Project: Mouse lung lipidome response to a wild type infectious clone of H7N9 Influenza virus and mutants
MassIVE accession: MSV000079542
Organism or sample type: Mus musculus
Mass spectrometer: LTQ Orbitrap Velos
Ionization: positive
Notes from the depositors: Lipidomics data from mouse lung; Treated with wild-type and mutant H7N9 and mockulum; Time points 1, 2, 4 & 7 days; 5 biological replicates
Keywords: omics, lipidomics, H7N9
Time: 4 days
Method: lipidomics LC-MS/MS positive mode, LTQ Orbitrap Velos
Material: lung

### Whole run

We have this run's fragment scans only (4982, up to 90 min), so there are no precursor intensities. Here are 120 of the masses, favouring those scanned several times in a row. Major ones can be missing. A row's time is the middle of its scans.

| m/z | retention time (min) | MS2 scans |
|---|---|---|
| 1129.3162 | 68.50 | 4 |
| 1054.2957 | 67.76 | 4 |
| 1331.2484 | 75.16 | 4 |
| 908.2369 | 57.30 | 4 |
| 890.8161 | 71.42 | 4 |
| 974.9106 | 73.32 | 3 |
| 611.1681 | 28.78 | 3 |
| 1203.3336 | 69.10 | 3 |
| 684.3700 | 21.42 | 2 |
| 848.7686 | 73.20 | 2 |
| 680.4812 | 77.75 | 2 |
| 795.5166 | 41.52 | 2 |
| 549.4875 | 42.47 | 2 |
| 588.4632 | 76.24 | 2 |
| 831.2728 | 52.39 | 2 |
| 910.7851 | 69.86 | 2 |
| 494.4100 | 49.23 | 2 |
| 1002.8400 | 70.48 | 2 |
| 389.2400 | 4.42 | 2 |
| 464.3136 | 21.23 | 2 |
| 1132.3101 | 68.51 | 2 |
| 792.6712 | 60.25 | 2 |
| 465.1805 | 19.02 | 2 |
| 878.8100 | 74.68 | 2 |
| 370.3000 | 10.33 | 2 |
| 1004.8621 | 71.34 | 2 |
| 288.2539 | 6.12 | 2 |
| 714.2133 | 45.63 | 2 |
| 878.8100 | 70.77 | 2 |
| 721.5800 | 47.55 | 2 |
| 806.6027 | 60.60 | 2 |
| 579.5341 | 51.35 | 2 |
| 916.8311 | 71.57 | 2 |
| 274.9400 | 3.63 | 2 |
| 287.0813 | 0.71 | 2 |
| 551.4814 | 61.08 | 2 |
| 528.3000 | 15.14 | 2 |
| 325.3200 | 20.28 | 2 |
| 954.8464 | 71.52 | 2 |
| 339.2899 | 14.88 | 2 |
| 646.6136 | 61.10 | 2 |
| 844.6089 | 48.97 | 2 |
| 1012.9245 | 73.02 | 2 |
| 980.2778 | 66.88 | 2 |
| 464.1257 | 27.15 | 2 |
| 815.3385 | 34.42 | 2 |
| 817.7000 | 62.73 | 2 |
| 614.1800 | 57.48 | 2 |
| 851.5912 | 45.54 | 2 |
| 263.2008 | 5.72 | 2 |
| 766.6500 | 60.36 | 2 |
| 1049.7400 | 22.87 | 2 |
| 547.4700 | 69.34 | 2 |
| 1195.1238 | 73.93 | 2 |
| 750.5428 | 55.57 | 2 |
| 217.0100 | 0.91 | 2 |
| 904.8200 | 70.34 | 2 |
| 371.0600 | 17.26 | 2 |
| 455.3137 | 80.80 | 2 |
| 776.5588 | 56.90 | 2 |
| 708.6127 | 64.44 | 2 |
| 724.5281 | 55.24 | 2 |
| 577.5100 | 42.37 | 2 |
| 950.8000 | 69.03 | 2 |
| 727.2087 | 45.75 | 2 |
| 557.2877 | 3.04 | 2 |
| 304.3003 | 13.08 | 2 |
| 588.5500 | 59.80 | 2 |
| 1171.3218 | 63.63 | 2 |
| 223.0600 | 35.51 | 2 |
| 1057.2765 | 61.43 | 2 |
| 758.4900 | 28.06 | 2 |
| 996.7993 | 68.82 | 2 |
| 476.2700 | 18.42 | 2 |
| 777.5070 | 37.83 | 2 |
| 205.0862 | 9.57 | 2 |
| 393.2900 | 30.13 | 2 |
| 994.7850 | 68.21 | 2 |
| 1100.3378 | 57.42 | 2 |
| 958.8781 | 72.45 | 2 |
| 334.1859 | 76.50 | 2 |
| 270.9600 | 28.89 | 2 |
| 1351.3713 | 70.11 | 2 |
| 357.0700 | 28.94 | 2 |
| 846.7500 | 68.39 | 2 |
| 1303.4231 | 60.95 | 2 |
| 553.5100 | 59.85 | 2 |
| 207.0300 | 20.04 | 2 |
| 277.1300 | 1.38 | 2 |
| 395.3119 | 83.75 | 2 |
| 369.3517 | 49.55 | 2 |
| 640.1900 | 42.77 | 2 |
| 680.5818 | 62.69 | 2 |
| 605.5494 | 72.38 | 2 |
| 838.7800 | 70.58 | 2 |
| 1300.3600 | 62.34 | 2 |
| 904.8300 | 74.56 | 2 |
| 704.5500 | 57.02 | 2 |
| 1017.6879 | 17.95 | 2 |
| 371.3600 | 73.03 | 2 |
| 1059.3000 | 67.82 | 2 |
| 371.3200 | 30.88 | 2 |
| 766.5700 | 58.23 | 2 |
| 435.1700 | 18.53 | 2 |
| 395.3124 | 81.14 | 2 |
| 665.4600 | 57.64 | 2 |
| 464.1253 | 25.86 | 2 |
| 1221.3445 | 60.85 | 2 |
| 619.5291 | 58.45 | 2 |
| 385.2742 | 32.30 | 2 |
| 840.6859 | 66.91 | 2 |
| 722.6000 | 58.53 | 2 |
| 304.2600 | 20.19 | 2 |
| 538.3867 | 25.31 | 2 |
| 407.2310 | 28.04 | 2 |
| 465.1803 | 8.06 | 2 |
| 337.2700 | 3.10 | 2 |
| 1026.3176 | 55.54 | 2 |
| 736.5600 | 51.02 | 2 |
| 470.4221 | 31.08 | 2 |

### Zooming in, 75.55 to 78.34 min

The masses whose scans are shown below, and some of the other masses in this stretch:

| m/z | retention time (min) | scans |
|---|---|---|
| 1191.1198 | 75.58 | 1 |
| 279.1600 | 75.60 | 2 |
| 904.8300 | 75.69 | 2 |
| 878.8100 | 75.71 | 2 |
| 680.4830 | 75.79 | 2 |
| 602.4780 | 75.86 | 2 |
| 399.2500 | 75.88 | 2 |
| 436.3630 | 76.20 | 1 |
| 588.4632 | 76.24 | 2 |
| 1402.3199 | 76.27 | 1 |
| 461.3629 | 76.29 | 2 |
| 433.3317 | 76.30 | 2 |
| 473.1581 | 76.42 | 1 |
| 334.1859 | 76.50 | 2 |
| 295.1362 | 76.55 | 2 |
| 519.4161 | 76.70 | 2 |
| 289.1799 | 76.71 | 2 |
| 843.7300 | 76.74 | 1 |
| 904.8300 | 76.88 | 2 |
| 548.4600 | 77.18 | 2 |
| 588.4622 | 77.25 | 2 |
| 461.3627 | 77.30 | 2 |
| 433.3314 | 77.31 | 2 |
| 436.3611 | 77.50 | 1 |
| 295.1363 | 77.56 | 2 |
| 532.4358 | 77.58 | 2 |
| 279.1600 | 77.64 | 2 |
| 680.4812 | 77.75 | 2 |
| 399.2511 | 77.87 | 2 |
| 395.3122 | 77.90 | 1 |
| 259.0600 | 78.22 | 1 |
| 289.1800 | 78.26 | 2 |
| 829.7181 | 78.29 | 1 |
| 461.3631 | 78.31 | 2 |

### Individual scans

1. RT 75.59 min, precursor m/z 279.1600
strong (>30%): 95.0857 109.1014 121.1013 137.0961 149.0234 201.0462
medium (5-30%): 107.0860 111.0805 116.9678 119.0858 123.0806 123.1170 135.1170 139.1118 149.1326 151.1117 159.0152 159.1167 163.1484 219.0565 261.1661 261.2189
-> Tentative composition C16H23O4+.
Peak assignments:
- 95.0857 C7H11+
- 107.0860 C8H11+
- 109.1014 C8H13+
- 111.0805 C7H11O+
- 119.0858 C9H11+
- 121.1013 C9H13+
- 123.0806 C8H11O+
- 123.1170 C9H15+
- 135.1170 C10H15+
- 137.0961 C9H13O+
- 139.1118 C9H15O+
- 149.0234 C8H5O3+
- 149.1326 C11H17+
- 151.1117 C10H15O+
- 159.1167 C12H15+
- 163.1484 C12H19+

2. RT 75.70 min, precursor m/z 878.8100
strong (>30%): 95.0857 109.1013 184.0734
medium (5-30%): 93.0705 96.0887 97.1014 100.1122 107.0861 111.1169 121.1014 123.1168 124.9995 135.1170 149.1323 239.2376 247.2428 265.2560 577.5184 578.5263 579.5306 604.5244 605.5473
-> Low-mass fragments fit 149.1323 C11H17+, 135.1170 C10H15+, 123.1168 C9H15+, 121.1014 C9H13+, 111.1169 C8H15+, 109.1013 C8H13+, 107.0861 C8H11+, 100.1122 C6H14N+, 97.1014 C7H13+, 95.0857 C7H11+, 93.0705 C7H9+.

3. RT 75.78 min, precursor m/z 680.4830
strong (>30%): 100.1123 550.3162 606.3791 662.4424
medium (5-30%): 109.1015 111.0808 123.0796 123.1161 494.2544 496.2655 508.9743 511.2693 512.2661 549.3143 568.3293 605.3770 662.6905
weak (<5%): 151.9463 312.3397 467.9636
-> Low-mass fragments fit 111.0808 C7H11O+, 109.1015 C8H13+, 100.1123 C6H14N+.

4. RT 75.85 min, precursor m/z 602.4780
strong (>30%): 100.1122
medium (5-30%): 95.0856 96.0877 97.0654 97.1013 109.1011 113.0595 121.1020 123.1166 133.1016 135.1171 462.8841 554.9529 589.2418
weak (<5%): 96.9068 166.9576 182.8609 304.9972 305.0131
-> Ranked ion formulas (unconfirmed): C37H64NO5+, score 0.84. Under C37H64NO5+: peaks explained: 135.1171 C10H15+, 133.1016 C10H13+, 123.1166 C9H15+, 121.1020 C9H13+, 113.0595 C6H9O2+, 109.1011 C8H13+, 97.1013 C7H13+, 97.0654 C6H9O+, 95.0856 C7H11+.

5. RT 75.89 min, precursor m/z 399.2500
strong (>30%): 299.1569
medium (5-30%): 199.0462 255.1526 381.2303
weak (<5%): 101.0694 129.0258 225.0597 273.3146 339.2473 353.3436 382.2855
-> The ion is C18H40O7P+. A better scan would help confirm this. Much of the strong signal is not assigned to this ion.

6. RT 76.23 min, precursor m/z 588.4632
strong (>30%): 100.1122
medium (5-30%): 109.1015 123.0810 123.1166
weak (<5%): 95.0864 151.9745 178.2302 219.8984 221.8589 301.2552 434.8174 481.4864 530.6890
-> Tentative composition C36H62NO5+. A better scan would help confirm this.
Peak assignments:
- 95.0864 C7H11+
- 100.1122 C6H14N+
- 109.1015 C8H13+
- 123.0810 C8H11O+
- 123.1166 C9H15+

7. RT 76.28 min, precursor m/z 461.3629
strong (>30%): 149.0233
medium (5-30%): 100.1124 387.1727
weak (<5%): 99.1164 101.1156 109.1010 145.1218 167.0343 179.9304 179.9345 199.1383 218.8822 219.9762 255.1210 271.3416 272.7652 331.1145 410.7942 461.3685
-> Ion C29H49O4+, likely [M+H]+ of C29H48O4; structure open.
Possible structures for C29H48O4 [M+H]+ (probability):
- 1-O-decyl 2-O-undecyl benzene-1,2-dicarboxylate, CCCCCCCCCCCOC(=O)c1ccccc1C(=O)OCCCCCCCCCC, p=16%
- 2-henicosoxycarbonylbenzoic acid, CCCCCCCCCCCCCCCCCCCCCOC(=O)c1ccccc1C(=O)O, p=10%
- 2-O-heptan-2-yl 1-O-tetradecyl benzene-1,2-dicarboxylate, CCCCCCCCCCCCCCOC(=O)c1ccccc1C(=O)OC(C)CCCCC, p=3%
- not listed, p=71%
Peak assignments:
- 149.0233 C8H5O3+
- 461.3685 C29H49O4+ precursor

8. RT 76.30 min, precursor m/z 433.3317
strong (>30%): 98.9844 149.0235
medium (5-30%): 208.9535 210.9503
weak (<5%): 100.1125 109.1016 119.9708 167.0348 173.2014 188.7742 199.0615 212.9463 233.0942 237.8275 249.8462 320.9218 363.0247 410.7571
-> Tentative composition C27H45O4+. Much of the strong signal is not assigned to this ion.

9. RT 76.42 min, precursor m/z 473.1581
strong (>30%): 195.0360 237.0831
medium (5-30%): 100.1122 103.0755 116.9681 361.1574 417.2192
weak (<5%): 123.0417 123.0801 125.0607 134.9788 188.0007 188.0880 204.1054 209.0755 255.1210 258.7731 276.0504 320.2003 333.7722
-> Low-mass fragments fit 103.0755 C5H11O2+, 100.1122 C6H14N+.

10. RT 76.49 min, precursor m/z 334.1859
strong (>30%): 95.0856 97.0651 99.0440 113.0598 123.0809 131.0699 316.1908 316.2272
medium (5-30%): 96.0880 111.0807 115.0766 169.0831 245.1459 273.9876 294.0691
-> Tentative composition C15H28NO7+. The call may need more than this one scan.

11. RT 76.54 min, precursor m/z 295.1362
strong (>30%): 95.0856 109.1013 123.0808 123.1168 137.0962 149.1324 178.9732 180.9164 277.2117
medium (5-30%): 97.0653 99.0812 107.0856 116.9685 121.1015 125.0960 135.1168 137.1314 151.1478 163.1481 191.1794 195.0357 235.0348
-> Low-mass fragments fit 163.1481 C12H19+, 151.1478 C11H19+, 149.1324 C11H17+, 137.0962 C9H13O+, 135.1168 C10H15+, 123.1168 C9H15+, 123.0808 C8H11O+, 121.1015 C9H13+, 109.1013 C8H13+, 107.0856 C8H11+, 99.0812 C6H11O+, 97.0653 C6H9O+, 95.0856 C7H11+.

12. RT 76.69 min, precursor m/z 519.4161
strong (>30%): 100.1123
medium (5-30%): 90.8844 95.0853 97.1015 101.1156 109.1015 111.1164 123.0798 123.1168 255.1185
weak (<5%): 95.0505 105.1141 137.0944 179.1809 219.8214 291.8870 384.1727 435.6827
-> Low-mass fragments fit 123.1168 C9H15+, 111.1164 C8H15+, 109.1015 C8H13+, 100.1123 C6H14N+, 97.1015 C7H13+, 95.0853 C7H11+.

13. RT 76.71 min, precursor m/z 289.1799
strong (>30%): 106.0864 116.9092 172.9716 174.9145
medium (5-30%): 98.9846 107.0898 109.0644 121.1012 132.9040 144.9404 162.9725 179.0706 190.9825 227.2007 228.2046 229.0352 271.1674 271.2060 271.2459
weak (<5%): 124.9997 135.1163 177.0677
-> Tentative composition C18H25O3+. A better scan would help confirm this. Much of the strong signal is not assigned to this ion.

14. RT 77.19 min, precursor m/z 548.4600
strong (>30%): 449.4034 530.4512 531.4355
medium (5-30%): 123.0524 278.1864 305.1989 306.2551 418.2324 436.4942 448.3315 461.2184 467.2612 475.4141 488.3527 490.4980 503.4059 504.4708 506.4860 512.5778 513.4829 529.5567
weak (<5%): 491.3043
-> Ranked ion formulas (unconfirmed): C34H63NO2P+, score 0.10. Neutral losses: NH3 to 531.4355, H2O to 530.4512.

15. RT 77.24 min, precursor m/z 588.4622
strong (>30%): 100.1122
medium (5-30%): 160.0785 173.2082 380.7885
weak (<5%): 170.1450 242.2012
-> Tentative composition C36H62NO5+. A better scan would help confirm this.
Peak assignments:
- 100.1122 C6H14N+

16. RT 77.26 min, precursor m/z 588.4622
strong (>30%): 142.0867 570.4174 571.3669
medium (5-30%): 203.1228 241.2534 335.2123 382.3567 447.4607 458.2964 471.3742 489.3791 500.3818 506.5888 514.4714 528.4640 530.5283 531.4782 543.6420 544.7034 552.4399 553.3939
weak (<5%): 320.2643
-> Tentative composition C36H62NO5+. A better scan would help confirm this.

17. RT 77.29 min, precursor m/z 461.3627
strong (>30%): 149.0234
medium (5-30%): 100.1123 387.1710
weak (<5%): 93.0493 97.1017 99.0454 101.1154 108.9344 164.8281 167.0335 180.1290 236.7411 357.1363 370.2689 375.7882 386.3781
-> Ion C29H49O4+, likely [M+H]+ of C29H48O4; structure open.
Possible structures for C29H48O4 [M+H]+ (probability):
- 1-O-decyl 2-O-undecyl benzene-1,2-dicarboxylate, CCCCCCCCCCCOC(=O)c1ccccc1C(=O)OCCCCCCCCCC, p=16%
- 2-henicosoxycarbonylbenzoic acid, CCCCCCCCCCCCCCCCCCCCCOC(=O)c1ccccc1C(=O)O, p=10%
- 2-O-heptan-2-yl 1-O-tetradecyl benzene-1,2-dicarboxylate, CCCCCCCCCCCCCCOC(=O)c1ccccc1C(=O)OC(C)CCCCC, p=3%
- not listed, p=71%
Peak assignments:
- 149.0234 C8H5O3+

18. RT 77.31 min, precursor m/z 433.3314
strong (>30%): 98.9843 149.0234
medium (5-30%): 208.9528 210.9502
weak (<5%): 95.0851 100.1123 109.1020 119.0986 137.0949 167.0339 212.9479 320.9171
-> Tentative composition C27H45O4+. Much of the strong signal is not assigned to this ion.

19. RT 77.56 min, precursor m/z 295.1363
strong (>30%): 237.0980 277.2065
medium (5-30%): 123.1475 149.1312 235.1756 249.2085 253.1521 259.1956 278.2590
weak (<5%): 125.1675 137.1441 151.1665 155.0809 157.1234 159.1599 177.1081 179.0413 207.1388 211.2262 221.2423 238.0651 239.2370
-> Likely siloxane background ion. A better scan would help confirm this.

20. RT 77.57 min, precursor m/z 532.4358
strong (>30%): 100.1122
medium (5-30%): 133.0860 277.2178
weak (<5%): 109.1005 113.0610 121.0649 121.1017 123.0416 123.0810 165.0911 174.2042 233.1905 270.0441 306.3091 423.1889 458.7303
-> Tentative composition C33H58NO4+. A better scan would help confirm this.
Peak assignments:
- 100.1122 C6H14N+
- 277.2178 C18H29O2+

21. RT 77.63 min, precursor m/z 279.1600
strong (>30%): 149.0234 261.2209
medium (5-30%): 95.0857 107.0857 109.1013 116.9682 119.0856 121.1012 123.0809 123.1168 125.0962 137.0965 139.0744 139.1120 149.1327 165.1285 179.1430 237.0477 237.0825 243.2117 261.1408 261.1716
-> Tentative composition C16H23O4+.
Peak assignments:
- 95.0857 C7H11+
- 107.0857 C8H11+
- 109.1013 C8H13+
- 119.0856 C9H11+
- 121.1012 C9H13+
- 123.0809 C8H11O+
- 123.1168 C9H15+
- 125.0962 C8H13O+
- 137.0965 C9H13O+
- 139.1120 C9H15O+
- 149.0234 C8H5O3+
- 149.1327 C11H17+
- 165.1285 C11H17O+
- 179.1430 C12H19O+

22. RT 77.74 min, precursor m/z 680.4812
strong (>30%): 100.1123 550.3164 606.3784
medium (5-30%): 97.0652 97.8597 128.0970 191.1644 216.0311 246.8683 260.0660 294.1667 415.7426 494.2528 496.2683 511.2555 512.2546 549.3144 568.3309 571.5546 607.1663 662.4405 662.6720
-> Low-mass fragments fit 100.1123 C6H14N+, 97.0652 C6H9O+.

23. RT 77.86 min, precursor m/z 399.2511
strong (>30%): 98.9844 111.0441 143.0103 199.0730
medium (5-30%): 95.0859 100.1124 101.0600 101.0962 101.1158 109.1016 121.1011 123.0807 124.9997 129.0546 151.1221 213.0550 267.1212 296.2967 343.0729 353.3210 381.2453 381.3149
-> [M+H]+ of C18H39O7P; probably Tri(butoxyethyl)phosphate, CCCCOCCOP(=O)(OCCOCCCC)OCCOCCCC or a near isomer.
Possible structures for C18H39O7P [M+H]+ (probability):
- Tri(butoxyethyl)phosphate, CCCCOCCOP(=O)(OCCOCCCC)OCCOCCCC, p=40%
- not listed, p=60%
Peak assignments:
- 95.0859 C7H11+
- 98.9844 H4O4P+
- 101.0600 C5H9O2+
- 101.0962 C6H13O+
- 109.1016 C8H13+
- 111.0441 C6H7O2+
- 121.1011 C9H13+
- 123.0807 C8H11O+
- 124.9997 C2H6O4P+
- 129.0546 C6H9O3+
- 143.0103 C2H8O5P+
- 199.0730 C6H16O5P+

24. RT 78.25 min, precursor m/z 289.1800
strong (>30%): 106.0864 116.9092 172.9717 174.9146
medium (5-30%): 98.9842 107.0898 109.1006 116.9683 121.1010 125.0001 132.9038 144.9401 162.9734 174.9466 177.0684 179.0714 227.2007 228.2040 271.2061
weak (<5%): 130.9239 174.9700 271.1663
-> Low-mass fragments fit 121.1010 C9H13+, 109.1006 C8H13+.

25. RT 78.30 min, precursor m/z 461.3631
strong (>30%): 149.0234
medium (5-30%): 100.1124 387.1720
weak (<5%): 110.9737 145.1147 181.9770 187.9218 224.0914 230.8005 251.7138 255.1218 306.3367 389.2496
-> Ion C29H49O4+, likely [M+H]+ of C29H48O4; structure open.
Possible structures for C29H48O4 [M+H]+ (probability):
- 1-O-decyl 2-O-undecyl benzene-1,2-dicarboxylate, CCCCCCCCCCCOC(=O)c1ccccc1C(=O)OCCCCCCCCCC, p=16%
- 2-henicosoxycarbonylbenzoic acid, CCCCCCCCCCCCCCCCCCCCCOC(=O)c1ccccc1C(=O)O, p=10%
- 2-O-heptan-2-yl 1-O-tetradecyl benzene-1,2-dicarboxylate, CCCCCCCCCCCCCCOC(=O)c1ccccc1C(=O)OC(C)CCCCC, p=3%
- not listed, p=71%
Peak assignments:
- 149.0234 C8H5O3+

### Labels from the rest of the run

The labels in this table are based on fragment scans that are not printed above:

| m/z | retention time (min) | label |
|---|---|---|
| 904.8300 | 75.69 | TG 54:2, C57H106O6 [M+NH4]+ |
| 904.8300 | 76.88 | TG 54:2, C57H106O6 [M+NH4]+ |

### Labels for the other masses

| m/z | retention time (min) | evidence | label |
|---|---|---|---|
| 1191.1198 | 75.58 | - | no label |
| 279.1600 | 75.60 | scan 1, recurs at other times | tentatively C16H23O4+ (perhaps background, or a peak's tail) |
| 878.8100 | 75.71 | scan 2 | no label |
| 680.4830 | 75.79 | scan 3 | no label |
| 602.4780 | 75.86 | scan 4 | no label |
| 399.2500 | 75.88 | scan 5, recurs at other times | probably C18H40O7P+ (the spectrum may be mixed) (perhaps background, or a peak's tail) |
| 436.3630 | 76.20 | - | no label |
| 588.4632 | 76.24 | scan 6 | tentatively C36H62NO5+ |
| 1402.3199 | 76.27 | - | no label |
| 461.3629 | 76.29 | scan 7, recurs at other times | probably C29H48O4 [M+H]+ (perhaps background, or a peak's tail) |
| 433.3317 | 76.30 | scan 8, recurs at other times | tentatively C27H45O4+ (the spectrum may be mixed) (perhaps background, or a peak's tail) |
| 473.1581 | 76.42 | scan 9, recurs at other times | no label (perhaps background, or a peak's tail) |
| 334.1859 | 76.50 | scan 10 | tentatively C15H28NO7+ |
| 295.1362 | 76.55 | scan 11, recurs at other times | no label (perhaps background, or a peak's tail) |
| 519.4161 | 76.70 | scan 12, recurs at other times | no label (perhaps background, or a peak's tail) |
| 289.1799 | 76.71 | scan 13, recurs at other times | tentatively C18H25O3+ (the spectrum may be mixed) (perhaps background, or a peak's tail) |
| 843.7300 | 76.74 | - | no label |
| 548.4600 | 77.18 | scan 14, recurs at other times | no label (perhaps background, or a peak's tail) |
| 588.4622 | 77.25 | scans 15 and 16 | tentatively C36H62NO5+ |
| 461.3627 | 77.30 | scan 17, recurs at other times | probably C29H48O4 [M+H]+ (perhaps background, or a peak's tail) |
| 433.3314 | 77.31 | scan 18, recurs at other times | tentatively C27H45O4+ (the spectrum may be mixed) (perhaps background, or a peak's tail) |
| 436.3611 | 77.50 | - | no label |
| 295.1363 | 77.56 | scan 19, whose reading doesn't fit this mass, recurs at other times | no label (perhaps background, or a peak's tail) |
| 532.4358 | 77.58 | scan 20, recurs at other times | tentatively C33H58NO4+ (perhaps background, or a peak's tail) |
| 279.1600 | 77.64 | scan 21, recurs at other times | tentatively C16H23O4+ (perhaps background, or a peak's tail) |
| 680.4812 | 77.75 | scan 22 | no label |
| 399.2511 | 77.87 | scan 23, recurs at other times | likely Tri(butoxyethyl)phosphate or an isomer, C18H39O7P [M+H]+, usually a lab contaminant (perhaps background, or a peak's tail) |
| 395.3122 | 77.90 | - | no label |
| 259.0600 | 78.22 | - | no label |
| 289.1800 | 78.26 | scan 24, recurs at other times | no label (perhaps background, or a peak's tail) |
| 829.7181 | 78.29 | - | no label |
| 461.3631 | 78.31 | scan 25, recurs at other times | probably C29H48O4 [M+H]+ (perhaps background, or a peak's tail) |